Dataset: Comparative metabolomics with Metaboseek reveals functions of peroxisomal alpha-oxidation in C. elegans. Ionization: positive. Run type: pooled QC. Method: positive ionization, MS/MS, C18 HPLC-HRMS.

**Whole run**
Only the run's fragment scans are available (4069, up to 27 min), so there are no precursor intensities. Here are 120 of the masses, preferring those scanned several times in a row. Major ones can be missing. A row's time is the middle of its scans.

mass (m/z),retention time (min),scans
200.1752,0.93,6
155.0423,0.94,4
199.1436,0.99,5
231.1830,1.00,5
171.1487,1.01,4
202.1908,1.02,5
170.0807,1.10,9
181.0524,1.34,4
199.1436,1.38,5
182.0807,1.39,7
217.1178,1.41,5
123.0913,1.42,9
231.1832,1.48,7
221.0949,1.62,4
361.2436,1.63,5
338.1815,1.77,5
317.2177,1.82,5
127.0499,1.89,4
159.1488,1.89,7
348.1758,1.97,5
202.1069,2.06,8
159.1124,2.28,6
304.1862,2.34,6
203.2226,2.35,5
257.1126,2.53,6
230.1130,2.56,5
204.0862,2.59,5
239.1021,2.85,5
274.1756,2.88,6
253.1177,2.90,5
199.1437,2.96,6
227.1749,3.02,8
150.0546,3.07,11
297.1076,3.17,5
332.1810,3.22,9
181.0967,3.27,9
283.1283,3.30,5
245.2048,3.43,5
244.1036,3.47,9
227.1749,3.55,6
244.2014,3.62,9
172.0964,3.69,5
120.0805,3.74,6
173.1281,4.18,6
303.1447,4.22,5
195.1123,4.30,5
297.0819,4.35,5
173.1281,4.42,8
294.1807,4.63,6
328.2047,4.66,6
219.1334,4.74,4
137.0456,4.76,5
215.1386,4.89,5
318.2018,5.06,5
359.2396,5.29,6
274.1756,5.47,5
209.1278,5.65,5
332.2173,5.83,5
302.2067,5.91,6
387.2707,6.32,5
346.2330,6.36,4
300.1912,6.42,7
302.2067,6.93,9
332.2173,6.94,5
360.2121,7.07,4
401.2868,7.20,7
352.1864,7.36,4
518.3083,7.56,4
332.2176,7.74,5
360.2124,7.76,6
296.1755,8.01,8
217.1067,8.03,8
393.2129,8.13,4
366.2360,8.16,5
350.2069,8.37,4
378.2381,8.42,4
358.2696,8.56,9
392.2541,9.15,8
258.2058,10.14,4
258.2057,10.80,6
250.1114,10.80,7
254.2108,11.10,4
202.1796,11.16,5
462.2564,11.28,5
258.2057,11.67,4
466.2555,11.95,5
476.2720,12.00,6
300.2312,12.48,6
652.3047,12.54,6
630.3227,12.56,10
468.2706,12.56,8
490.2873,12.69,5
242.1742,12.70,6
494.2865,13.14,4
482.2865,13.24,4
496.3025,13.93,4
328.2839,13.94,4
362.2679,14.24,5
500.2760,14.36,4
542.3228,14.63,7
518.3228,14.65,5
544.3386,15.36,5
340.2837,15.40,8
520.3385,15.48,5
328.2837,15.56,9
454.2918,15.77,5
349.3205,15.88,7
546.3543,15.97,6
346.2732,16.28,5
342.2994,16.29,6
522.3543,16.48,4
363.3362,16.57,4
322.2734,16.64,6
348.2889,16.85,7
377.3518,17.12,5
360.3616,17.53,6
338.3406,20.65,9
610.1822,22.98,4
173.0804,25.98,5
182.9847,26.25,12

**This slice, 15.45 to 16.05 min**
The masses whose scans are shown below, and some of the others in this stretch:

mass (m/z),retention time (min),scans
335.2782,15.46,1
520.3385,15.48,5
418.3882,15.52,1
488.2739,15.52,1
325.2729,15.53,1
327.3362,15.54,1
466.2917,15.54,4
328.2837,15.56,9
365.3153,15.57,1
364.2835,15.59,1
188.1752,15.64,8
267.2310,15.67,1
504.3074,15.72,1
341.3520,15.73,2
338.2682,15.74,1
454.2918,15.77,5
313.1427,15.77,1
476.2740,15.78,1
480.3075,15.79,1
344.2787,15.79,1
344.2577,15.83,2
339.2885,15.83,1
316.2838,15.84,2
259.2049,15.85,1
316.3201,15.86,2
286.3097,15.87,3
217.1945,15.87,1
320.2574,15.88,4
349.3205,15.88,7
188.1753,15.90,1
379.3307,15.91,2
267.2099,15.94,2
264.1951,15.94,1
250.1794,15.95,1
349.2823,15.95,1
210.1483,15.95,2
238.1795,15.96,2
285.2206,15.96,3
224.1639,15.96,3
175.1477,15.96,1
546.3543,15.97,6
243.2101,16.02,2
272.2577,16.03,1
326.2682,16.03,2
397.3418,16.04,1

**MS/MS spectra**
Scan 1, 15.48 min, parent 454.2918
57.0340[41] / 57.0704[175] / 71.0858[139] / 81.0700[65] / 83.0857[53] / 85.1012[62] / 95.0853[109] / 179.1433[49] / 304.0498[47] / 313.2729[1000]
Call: Level 3: LPE 16:0 | C21H44NO7P | [M+H]+.
Annotated peaks:
57.0340 C3H5O+
57.0704 C4H9+
71.0858 C5H11+
81.0700 C6H9+
83.0857 C6H11+
85.1012 C6H13+
95.0853 C7H11+
179.1433 C12H19O+
313.2729 C19H37O3+ (loss of C2H8NO4P)

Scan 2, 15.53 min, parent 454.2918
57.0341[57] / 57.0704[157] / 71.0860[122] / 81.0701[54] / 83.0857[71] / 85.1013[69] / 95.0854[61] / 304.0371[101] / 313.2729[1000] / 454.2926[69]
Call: Lipid: LPE 16:0 (C21H44NO7P, [M+H]+).
Annotated peaks:
57.0341 C3H5O+
57.0704 C4H9+
71.0860 C5H11+
81.0701 C6H9+
83.0857 C6H11+
85.1013 C6H13+
95.0854 C7H11+
313.2729 C19H37O3+ (loss of C2H8NO4P)
454.2926 C21H45NO7P+ (precursor)

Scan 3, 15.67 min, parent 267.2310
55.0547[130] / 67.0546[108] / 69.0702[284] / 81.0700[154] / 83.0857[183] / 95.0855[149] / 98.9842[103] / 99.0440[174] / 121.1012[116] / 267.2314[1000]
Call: The ion is C17H31O2+. Estimated probability 1.00. Likely class: Fatty Acyls.
Annotated peaks:
55.0547 C4H7+
67.0546 C5H7+
69.0702 C5H9+ (loss of C12H22O2)
81.0700 C6H9+ (loss of C11H22O2)
83.0857 C6H11+ (loss of C11H20O2)
95.0855 C7H11+ (loss of C10H20O2)
99.0440 C5H7O2+ (loss of C12H24)
121.1012 C9H13+ (loss of C8H18O2)
267.2314 C17H31O2+ (precursor)

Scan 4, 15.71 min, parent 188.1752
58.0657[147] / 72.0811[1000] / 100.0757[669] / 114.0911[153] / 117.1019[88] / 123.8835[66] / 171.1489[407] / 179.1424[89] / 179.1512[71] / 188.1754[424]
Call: Tentatively N1-Acetylspermidine, CC(=O)NCCCNCCCCN (C9H21N3O, [M+H]+). Estimated probability 0.51. Likely class: Carboximidic acids and derivatives.
Structure candidates for C9H21N3O [M+H]+, most likely first:
N1-Acetylspermidine, CC(=O)NCCCNCCCCN (51%)
something else (49%)
Annotated peaks:
58.0657 C3H8N+ (loss of C6H14N2O)
72.0811 C4H10N+ (loss of C5H12N2O)
100.0757 C5H10NO+ (loss of C4H12N2)
114.0911 C6H12NO+ (loss of C3H10N2)
117.1019 C5H13N2O+ (loss of C4H9N)
171.1489 C9H19N2O+ (loss of NH3)
188.1754 C9H22N3O+ (precursor)

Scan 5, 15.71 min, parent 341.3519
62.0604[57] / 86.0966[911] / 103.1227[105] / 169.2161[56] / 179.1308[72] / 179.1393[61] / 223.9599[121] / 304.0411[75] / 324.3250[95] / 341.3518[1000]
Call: Likely formula C21H44N2O ([M+H]+, ion C21H45N2O+). Estimated probability 0.93. Likely class: Fatty Acyls.
Structure candidates for C21H44N2O [M+H]+, most likely first:
N-(5-aminopentyl)hexadecanamide, CCCCCCCCCCCCCCCC(=O)NCCCCCN (in silico) (11%)
something else (89%)
Annotated peaks:
62.0604 C2H8NO+
86.0966 C5H12N+
103.1227 C5H15N2+
324.3250 C21H42NO+ (loss of NH3)
341.3518 C21H45N2O+ (precursor)

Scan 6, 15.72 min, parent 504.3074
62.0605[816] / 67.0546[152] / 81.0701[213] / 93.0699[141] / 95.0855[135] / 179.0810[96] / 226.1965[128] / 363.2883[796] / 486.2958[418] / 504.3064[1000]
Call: Lipid: LPE 20:3 (C25H46NO7P, [M+H]+).
Annotated peaks:
62.0605 C2H8NO+
67.0546 C5H7+
81.0701 C6H9+
93.0699 C7H9+
95.0855 C7H11+
363.2883 C23H39O3+ (loss of C2H8NO4P)
486.2958 C25H45NO6P+ (loss of H2O)
504.3064 C25H47NO7P+ (precursor)

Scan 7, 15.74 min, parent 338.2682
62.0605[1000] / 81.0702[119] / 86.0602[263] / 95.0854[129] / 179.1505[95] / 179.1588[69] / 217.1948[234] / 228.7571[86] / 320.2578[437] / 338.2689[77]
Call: Likely formula C20H35NO3 ([M+H]+, ion C20H36NO3+). Estimated probability 0.85.
Annotated peaks:
62.0605 C2H8NO+
81.0702 C6H9+
86.0602 C4H8NO+
95.0854 C7H11+
217.1948 C16H25+ (loss of C4H11NO3)
320.2578 C20H34NO2+ (loss of H2O)
338.2689 C20H36NO3+ (precursor)

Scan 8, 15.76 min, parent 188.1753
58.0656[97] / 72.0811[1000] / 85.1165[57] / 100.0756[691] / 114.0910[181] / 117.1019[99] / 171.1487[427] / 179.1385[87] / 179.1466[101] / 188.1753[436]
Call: Tentatively N1-Acetylspermidine, CC(=O)NCCCNCCCCN (C9H21N3O, [M+H]+). Estimated probability 0.51. Likely class: Carboximidic acids and derivatives.
Structure candidates for C9H21N3O [M+H]+, most likely first:
N1-Acetylspermidine, CC(=O)NCCCNCCCCN (51%)
something else (49%)
Annotated peaks:
58.0656 C3H8N+ (loss of C6H14N2O)
72.0811 C4H10N+ (loss of C5H12N2O)
100.0756 C5H10NO+ (loss of C4H12N2)
114.0910 C6H12NO+ (loss of C3H10N2)
117.1019 C5H13N2O+ (loss of C4H9N)
171.1487 C9H19N2O+ (loss of NH3)
188.1753 C9H22N3O+ (precursor)

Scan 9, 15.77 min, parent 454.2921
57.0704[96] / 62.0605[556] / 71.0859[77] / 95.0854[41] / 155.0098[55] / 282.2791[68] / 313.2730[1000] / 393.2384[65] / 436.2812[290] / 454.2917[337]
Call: Level 3: LPE 16:0 | C21H44NO7P | [M+H]+.
Annotated peaks:
57.0704 C4H9+
62.0605 C2H8NO+
71.0859 C5H11+
95.0854 C7H11+
155.0098 C3H8O5P+
282.2791 C18H36NO+ (loss of C3H9O6P)
313.2730 C19H37O3+ (loss of C2H8NO4P)
393.2384 C19H38O6P+ (loss of C2H7NO)
436.2812 C21H43NO6P+ (loss of H2O)
454.2917 C21H45NO7P+ (precursor)

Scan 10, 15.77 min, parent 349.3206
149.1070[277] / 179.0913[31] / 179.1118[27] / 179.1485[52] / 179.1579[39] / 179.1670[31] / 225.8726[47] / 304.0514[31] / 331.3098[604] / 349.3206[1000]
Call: Likely formula C22H40N2O ([M+H]+, ion C22H41N2O+). This scan alone may not settle the call. Estimated probability 0.81.
Annotated peaks:
149.1070 C9H13N2+
331.3098 C22H39N2+ (loss of H2O)
349.3206 C22H41N2O+ (precursor)

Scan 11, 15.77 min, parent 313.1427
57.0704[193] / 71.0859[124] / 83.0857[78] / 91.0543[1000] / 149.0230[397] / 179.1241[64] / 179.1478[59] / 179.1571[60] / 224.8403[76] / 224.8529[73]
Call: [M+H]+ of C19H20O4; probably Benzyl butyl phthalate, CCCCOC(=O)c1ccccc1C(=O)OCc1ccccc1 or a near isomer. Estimated probability 0.89. Likely class: Benzene and substituted derivatives.
Annotated peaks:
57.0704 C4H9+
71.0859 C5H11+
83.0857 C6H11+
91.0543 C7H7+
149.0230 C8H5O3+ (loss of C11H16O)

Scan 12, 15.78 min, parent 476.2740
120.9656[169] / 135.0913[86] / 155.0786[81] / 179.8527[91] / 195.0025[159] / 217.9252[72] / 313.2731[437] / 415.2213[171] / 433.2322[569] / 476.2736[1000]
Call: This mass peaks at the same time as that of scan 1, and together they fit one molecule, C21H44NO7P, as [M+H]+ there and [M+Na]+ here. A weak lead: LPE 16:0, C21H44NO7P, [M+Na]+. Estimated probability 0.70.
Annotated peaks:
195.0025 C3H9NaO6P+
313.2731 C19H37O3+ (loss of C2H7NNaO4P)
415.2213 C19H37NaO6P+ (loss of C2H7NO)
433.2322 C19H39NaO7P+ (loss of C2H5N)
476.2736 C21H44NNaO7P+ (precursor)

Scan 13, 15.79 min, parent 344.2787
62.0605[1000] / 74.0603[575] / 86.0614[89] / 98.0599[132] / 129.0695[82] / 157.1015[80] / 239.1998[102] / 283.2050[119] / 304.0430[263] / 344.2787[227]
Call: Best ion formula, uncertain: C19H38NO4+. Estimated probability 0.79.
Annotated peaks:
62.0605 C2H8NO+
74.0603 C3H8NO+
98.0599 C5H8NO+
129.0695 C10H9+
157.1015 C12H13+
239.1998 C15H27O2+ (loss of C4H11NO2)
344.2787 C19H38NO4+ (precursor)

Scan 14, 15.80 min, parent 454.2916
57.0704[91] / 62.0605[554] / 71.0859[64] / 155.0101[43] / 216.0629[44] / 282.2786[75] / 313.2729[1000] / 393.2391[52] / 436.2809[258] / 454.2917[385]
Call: Fragments are those of a lysophosphatidylethanolamine. Mass fits LPE 16:0, C21H44NO7P, as [M+H]+.
Annotated peaks:
57.0704 C4H9+
62.0605 C2H8NO+
71.0859 C5H11+
155.0101 C3H8O5P+
216.0629 C5H15NO6P+
282.2786 C18H36NO+ (loss of C3H9O6P)
313.2729 C19H37O3+ (loss of C2H8NO4P)
393.2391 C19H38O6P+ (loss of C2H7NO)
436.2809 C21H43NO6P+ (loss of H2O)
454.2917 C21H45NO7P+ (precursor)

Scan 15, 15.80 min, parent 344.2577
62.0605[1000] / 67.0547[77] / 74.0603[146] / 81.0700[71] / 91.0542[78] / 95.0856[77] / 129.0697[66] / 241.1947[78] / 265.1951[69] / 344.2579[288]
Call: NAE 20:6, C22H33NO2, [M+H]+; N-acylethanolamine by its class-specific fragments.
Annotated peaks:
62.0605 C2H8NO+
67.0547 C5H7+
74.0603 C3H8NO+
81.0700 C6H9+
91.0542 C7H7+
95.0856 C7H11+
129.0697 C10H9+
241.1947 C18H25+ (loss of C4H9NO2)
265.1951 C20H25+
344.2579 C22H34NO2+ (precursor)

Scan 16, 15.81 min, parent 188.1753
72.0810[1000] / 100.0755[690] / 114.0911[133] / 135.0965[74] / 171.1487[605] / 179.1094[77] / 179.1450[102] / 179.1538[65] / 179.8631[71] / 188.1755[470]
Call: C9H21N3O, [M+H]+: N1-Acetylspermidine or an isomer (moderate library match). CC(=O)NCCCNCCCCN.
Annotated peaks:
72.0810 C4H10N+ (loss of C5H12N2O)
100.0755 C5H10NO+ (loss of C4H12N2)
114.0911 C6H12NO+ (loss of C3H10N2)
171.1487 C9H19N2O+ (loss of NH3)
188.1755 C9H22N3O+ (precursor)

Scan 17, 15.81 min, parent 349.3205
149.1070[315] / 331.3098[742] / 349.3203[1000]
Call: Likely formula C22H40N2O ([M+H]+, ion C22H41N2O+). Estimated probability 0.87.
Annotated peaks:
149.1070 C9H13N2+
331.3098 C22H39N2+ (loss of H2O)
349.3203 C22H41N2O+ (precursor)

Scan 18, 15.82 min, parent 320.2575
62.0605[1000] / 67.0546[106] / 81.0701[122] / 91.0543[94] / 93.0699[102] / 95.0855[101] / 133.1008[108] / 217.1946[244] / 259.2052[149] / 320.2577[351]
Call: Lipid: NAE 18:4 (C20H33NO2, [M+H]+).
Annotated peaks:
62.0605 C2H8NO+
67.0546 C5H7+
81.0701 C6H9+
91.0543 C7H7+
93.0699 C7H9+
95.0855 C7H11+
133.1008 C10H13+ (loss of C10H21NO2)
217.1946 C16H25+ (loss of C4H9NO2)
259.2052 C18H27O+ (loss of C2H7NO)
320.2577 C20H34NO2+ (precursor)

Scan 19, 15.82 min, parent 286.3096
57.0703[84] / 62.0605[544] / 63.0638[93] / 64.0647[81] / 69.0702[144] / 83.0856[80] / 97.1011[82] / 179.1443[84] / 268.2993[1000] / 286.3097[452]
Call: Likely formula C18H39NO ([M+H]+, ion C18H40NO+). Estimated probability 0.99.
Annotated peaks:
57.0703 C4H9+
62.0605 C2H8NO+
69.0702 C5H9+
83.0856 C6H11+
97.1011 C7H13+
268.2993 C18H38N+ (loss of H2O)
286.3097 C18H40NO+ (precursor)

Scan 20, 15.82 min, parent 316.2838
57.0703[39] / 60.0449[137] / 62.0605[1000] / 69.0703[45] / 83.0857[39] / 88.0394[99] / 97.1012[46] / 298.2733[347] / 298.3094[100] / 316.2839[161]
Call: Likely formula C18H37NO3 ([M+H]+, ion C18H38NO3+). Estimated probability 0.71.
Annotated peaks:
60.0449 C2H6NO+
62.0605 C2H8NO+
69.0703 C5H9+
88.0394 C3H6NO2+
97.1012 C7H13+
298.2733 C18H36NO2+ (loss of H2O)
316.2839 C18H38NO3+ (precursor)

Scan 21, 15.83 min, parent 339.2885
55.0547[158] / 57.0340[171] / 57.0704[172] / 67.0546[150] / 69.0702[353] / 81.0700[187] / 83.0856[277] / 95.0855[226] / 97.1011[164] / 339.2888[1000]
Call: The ion is C21H39O3+. Estimated probability 1.00. Likely class: Glycerolipids.
Annotated peaks:
55.0547 C4H7+
57.0340 C3H5O+
57.0704 C4H9+
67.0546 C5H7+
69.0702 C5H9+
81.0700 C6H9+
83.0856 C6H11+
95.0855 C7H11+
97.1011 C7H13+
339.2888 C21H39O3+ (precursor)

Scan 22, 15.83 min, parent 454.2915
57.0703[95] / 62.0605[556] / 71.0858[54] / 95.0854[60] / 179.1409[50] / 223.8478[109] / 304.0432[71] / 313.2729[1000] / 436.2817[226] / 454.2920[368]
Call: [M+H]+ of LPE 16:0, C21H44NO7P (rule-based lipid annotation). The spectrum gives chain length, not branching or attachment site.
Annotated peaks:
57.0703 C4H9+
62.0605 C2H8NO+
71.0858 C5H11+
95.0854 C7H11+
313.2729 C19H37O3+ (loss of C2H8NO4P)
436.2817 C21H43NO6P+ (loss of H2O)
454.2920 C21H45NO7P+ (precursor)

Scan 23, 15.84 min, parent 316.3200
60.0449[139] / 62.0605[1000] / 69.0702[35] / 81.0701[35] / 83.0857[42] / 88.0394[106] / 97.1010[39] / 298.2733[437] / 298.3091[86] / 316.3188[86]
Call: Likely formula C19H41NO2 ([M+H]+, ion C19H42NO2+). Estimated probability 0.74.
Structure candidates for C19H41NO2 [M+H]+, most likely first:
1-(2-hydroxyethylamino)heptadecan-1-ol, CCCCCCCCCCCCCCCCC(O)NCCO (18%)
something else (82%)
Annotated peaks:
60.0449 C2H6NO+
62.0605 C2H8NO+
83.0857 C6H11+
298.3091 C19H40NO+ (loss of H2O)
316.3188 C19H42NO2+ (precursor)

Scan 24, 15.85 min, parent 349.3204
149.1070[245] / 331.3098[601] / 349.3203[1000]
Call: Likely formula C22H40N2O ([M+H]+, ion C22H41N2O+). Estimated probability 0.87.
Annotated peaks:
149.1070 C9H13N2+
331.3098 C22H39N2+ (loss of H2O)
349.3203 C22H41N2O+ (precursor)

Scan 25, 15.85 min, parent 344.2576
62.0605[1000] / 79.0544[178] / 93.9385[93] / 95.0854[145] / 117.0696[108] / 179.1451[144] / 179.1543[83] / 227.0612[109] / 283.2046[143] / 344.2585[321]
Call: [M+H]+ of NAE 20:6, C22H33NO2 (rule-based lipid annotation).
Annotated peaks:
62.0605 C2H8NO+
79.0544 C6H7+
95.0854 C7H11+
117.0696 C9H9+
283.2046 C20H27O+ (loss of C2H7NO)
344.2585 C22H34NO2+ (precursor)

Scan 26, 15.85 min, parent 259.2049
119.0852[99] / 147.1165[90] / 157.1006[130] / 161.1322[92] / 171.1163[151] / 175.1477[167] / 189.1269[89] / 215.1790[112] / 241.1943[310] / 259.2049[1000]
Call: The ion is C18H27O+. Estimated probability 1.00.
Annotated peaks:
119.0852 C9H11+ (loss of C9H16O)
147.1165 C11H15+ (loss of C7H12O)
157.1006 C12H13+ (loss of C6H14O)
161.1322 C12H17+ (loss of C6H10O)
171.1163 C13H15+ (loss of C5H12O)
175.1477 C13H19+ (loss of C5H8O)
189.1269 C13H17O+ (loss of C5H10)
215.1790 C16H23+ (loss of C2H4O)
241.1943 C18H25+ (loss of H2O)
259.2049 C18H27O+ (precursor)

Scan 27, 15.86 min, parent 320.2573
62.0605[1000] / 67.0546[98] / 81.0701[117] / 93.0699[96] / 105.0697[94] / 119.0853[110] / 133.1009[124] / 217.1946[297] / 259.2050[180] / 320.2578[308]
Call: [M+H]+ of NAE 18:4, C20H33NO2 (rule-based lipid annotation).
Annotated peaks:
62.0605 C2H8NO+
67.0546 C5H7+
81.0701 C6H9+
93.0699 C7H9+
105.0697 C8H9+
119.0853 C9H11+
133.1009 C10H13+ (loss of C10H21NO2)
217.1946 C16H25+ (loss of C4H9NO2)
259.2050 C18H27O+ (loss of C2H7NO)
320.2578 C20H34NO2+ (precursor)

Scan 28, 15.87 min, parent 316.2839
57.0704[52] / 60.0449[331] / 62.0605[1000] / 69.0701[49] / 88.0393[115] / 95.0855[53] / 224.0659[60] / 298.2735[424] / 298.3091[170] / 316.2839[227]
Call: The ion is C18H38NO3+. Estimated probability 1.00.
Annotated peaks:
57.0704 C4H9+
60.0449 C2H6NO+
62.0605 C2H8NO+
69.0701 C5H9+
88.0393 C3H6NO2+
95.0855 C7H11+
298.2735 C18H36NO2+ (loss of H2O)
316.2839 C18H38NO3+ (precursor)

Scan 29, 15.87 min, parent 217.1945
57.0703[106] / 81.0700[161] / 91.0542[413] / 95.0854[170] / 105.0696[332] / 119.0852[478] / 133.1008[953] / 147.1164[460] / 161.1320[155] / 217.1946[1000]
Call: The ion is C16H25+. Estimated probability 0.99.
Annotated peaks:
57.0703 C4H9+ (loss of C12H16)
81.0700 C6H9+ (loss of C10H16)
91.0542 C7H7+ (loss of C9H18)
95.0854 C7H11+ (loss of C9H14)
105.0696 C8H9+ (loss of C8H16)
119.0852 C9H11+ (loss of C7H14)
133.1008 C10H13+ (loss of C6H12)
147.1164 C11H15+ (loss of C5H10)
161.1320 C12H17+ (loss of C4H8)
217.1946 C16H25+ (precursor)

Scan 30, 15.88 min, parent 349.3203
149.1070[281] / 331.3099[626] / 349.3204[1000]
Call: Likely formula C22H40N2O ([M+H]+, ion C22H41N2O+). Estimated probability 0.87.
Annotated peaks:
149.1070 C9H13N2+
331.3099 C22H39N2+ (loss of H2O)
349.3204 C22H41N2O+ (precursor)

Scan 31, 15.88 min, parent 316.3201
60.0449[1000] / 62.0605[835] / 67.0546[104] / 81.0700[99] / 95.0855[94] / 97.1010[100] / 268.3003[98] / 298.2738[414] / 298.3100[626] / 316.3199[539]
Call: Likely formula C19H41NO2 ([M+H]+, ion C19H42NO2+). Estimated probability 0.74.
Structure candidates for C19H41NO2 [M+H]+, most likely first:
1-(2-hydroxyethylamino)heptadecan-1-ol, CCCCCCCCCCCCCCCCC(O)NCCO (18%)
something else (82%)
Annotated peaks:
60.0449 C2H6NO+
62.0605 C2H8NO+
67.0546 C5H7+
81.0700 C6H9+
95.0855 C7H11+
97.1010 C7H13+
268.3003 C18H38N+ (loss of CH4O2)
298.3100 C19H40NO+ (loss of H2O)
316.3199 C19H42NO2+ (precursor)

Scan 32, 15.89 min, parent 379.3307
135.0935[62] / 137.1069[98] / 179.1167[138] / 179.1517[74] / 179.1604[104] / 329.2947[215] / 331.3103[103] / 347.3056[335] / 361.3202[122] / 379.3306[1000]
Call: Best ion formula, uncertain: C23H43N2O2+. Estimated probability 0.82.
Annotated peaks:
137.1069 C8H13N2+
179.1167 C10H15N2O+
329.2947 C22H37N2+
331.3103 C22H39N2+ (loss of CH4O2)
347.3056 C22H39N2O+ (loss of CH4O)
361.3202 C23H41N2O+ (loss of H2O)
379.3306 C23H43N2O2+ (precursor)

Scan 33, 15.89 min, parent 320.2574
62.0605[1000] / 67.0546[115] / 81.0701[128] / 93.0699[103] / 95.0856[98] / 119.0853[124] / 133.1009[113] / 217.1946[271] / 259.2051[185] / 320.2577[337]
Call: [M+H]+ of NAE 18:4, C20H33NO2 (rule-based lipid annotation).
Annotated peaks:
62.0605 C2H8NO+
67.0546 C5H7+
81.0701 C6H9+
93.0699 C7H9+
95.0856 C7H11+
119.0853 C9H11+
133.1009 C10H13+ (loss of C10H21NO2)
217.1946 C16H25+ (loss of C4H9NO2)
259.2051 C18H27O+ (loss of C2H7NO)
320.2577 C20H34NO2+ (precursor)

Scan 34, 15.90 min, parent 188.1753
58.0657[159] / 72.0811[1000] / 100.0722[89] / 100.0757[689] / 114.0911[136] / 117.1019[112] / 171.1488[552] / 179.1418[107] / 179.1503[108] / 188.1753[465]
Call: [M+H]+ of C9H21N3O; a weak lead is N1-Acetylspermidine, CC(=O)NCCCNCCCCN or something close to it. Estimated probability 0.54.
Structure candidates for C9H21N3O [M+H]+, most likely first:
N1-Acetylspermidine, CC(=O)NCCCNCCCCN (22%)
something else (78%)
Annotated peaks:
58.0657 C3H8N+ (loss of C6H14N2O)
72.0811 C4H10N+ (loss of C5H12N2O)
100.0757 C5H10NO+ (loss of C4H12N2)
114.0911 C6H12NO+ (loss of C3H10N2)
117.1019 C5H13N2O+ (loss of C4H9N)
171.1488 C9H19N2O+ (loss of NH3)
188.1753 C9H22N3O+ (precursor)

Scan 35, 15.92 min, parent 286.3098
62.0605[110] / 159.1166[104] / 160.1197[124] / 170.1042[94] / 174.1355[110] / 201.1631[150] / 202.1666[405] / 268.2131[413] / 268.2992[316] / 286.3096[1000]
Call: The ion is C18H40NO+. This scan alone may not settle the call.

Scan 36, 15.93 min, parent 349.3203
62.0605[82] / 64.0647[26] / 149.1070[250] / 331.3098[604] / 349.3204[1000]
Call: The ion is C22H41N2O+. Estimated probability 1.00.
Annotated peaks:
62.0605 C2H8NO+
149.1070 C9H13N2+
331.3098 C22H39N2+ (loss of H2O)
349.3204 C22H41N2O+ (precursor)

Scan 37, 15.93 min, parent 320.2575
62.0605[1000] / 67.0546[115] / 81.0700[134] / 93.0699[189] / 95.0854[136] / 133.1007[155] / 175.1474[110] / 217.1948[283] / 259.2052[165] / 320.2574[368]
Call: [M+H]+ of NAE 18:4, C20H33NO2 (rule-based lipid annotation).
Annotated peaks:
62.0605 C2H8NO+
67.0546 C5H7+
81.0700 C6H9+
93.0699 C7H9+
95.0854 C7H11+
133.1007 C10H13+ (loss of C10H21NO2)
175.1474 C13H19+ (loss of C7H15NO2)
217.1948 C16H25+ (loss of C4H9NO2)
259.2052 C18H27O+ (loss of C2H7NO)
320.2574 C20H34NO2+ (precursor)

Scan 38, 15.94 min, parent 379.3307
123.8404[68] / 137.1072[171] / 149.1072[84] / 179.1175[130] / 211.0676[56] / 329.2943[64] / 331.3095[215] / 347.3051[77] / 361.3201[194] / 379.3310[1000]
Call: Best ion formula, uncertain: C23H43N2O2+. Estimated probability 0.76.
Annotated peaks:
137.1072 C8H13N2+
149.1072 C9H13N2+
179.1175 C10H15N2O+
329.2943 C22H37N2+
331.3095 C22H39N2+ (loss of CH4O2)
347.3051 C22H39N2O+ (loss of CH4O)
361.3201 C23H41N2O+ (loss of H2O)
379.3310 C23H43N2O2+ (precursor)

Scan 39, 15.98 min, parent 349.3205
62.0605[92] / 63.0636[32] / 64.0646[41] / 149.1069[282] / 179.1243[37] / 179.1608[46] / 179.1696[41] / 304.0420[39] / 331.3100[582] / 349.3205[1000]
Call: Likely formula C22H40N2O ([M+H]+, ion C22H41N2O+). This scan alone may not settle the call. Estimated probability 0.81.
Annotated peaks:
62.0605 C2H8NO+
149.1069 C9H13N2+
331.3100 C22H39N2+ (loss of H2O)
349.3205 C22H41N2O+ (precursor)

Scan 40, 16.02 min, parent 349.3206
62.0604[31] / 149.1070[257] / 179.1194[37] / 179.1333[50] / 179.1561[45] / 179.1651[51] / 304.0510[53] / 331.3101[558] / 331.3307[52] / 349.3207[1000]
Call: The ion is C22H41N2O+. Estimated probability 1.00.
Annotated peaks:
62.0604 C2H8NO+
149.1070 C9H13N2+
331.3101 C22H39N2+ (loss of H2O)
349.3207 C22H41N2O+ (precursor)

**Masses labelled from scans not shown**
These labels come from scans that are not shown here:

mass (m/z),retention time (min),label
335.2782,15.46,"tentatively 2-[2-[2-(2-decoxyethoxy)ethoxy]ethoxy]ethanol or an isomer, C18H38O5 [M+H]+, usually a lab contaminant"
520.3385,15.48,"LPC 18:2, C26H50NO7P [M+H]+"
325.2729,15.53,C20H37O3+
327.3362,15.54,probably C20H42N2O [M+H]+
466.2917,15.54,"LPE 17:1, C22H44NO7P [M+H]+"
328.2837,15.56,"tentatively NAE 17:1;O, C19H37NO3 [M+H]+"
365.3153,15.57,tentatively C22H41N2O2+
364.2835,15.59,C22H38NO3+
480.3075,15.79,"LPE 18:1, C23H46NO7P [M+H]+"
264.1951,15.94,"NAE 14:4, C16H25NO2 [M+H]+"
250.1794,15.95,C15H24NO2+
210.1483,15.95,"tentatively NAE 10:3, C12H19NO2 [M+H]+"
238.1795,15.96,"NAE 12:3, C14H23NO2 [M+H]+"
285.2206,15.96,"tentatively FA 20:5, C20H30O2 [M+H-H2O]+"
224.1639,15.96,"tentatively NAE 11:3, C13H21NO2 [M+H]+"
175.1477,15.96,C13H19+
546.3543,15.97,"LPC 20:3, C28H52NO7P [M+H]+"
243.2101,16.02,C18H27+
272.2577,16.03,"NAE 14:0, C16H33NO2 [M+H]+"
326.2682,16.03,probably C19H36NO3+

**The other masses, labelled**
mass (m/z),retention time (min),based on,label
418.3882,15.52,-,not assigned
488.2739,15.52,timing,probably [M+Na]+ of the molecule that gives 466.2917 (LPE 17:1)
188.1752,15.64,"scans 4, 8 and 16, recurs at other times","tentatively N1-Acetylspermidine, C9H21N3O [M+H]+ (perhaps background, or a peak's tail)"
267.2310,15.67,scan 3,C17H31O2+
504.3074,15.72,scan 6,"LPE 20:3, C25H46NO7P [M+H]+"
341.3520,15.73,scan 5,probably C21H44N2O [M+H]+
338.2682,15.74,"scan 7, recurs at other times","probably C20H35NO3 [M+H]+ (perhaps background, or a peak's tail)"
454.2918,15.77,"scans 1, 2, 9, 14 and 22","LPE 16:0, C21H44NO7P [M+H]+"
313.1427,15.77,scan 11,"likely Benzyl butyl phthalate or an isomer, C19H20O4 [M+H]+, usually a lab contaminant"
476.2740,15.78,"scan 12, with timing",probably [M+Na]+ of the molecule that gives 454.2918 (LPE 16:0)
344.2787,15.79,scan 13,tentatively C19H38NO4+
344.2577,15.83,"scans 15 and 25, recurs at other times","NAE 20:6, C22H33NO2 [M+H]+ (perhaps background, or a peak's tail)"
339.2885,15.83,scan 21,C21H39O3+
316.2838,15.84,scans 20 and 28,probably C18H37NO3 [M+H]+
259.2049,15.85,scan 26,C18H27O+
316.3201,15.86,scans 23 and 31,probably C19H41NO2 [M+H]+
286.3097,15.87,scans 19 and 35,probably C18H39NO [M+H]+
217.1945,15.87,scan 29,C16H25+
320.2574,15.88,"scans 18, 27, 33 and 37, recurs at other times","NAE 18:4, C20H33NO2 [M+H]+ (perhaps background, or a peak's tail)"
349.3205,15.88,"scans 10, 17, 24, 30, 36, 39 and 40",probably C22H40N2O [M+H]+
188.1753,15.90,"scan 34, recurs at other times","tentatively N1-Acetylspermidine or an isomer, C9H21N3O [M+H]+ (perhaps background, or a peak's tail)"
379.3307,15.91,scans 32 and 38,tentatively C23H43N2O2+
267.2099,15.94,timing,probably [M+H-2H2O]+ of the molecule that gives 285.2206 (tentatively FA 20:5)
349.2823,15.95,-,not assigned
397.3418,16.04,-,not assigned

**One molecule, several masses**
- At 15.54 min, 2 masses probably come from one molecule, LPE 17:1 (C22H44NO7P): 466.2917 [M+H]+ and 488.2739 [M+Na]+.
- At 15.77 min, 2 masses probably come from one molecule, LPE 16:0 (C21H44NO7P): 454.2918 [M+H]+ and 476.2740 [M+Na]+.
- At 15.96 min, 2 masses probably come from one molecule, tentatively FA 20:5 (C20H30O2): 285.2206 [M+H-H2O]+ and 267.2099 [M+H-2H2O]+.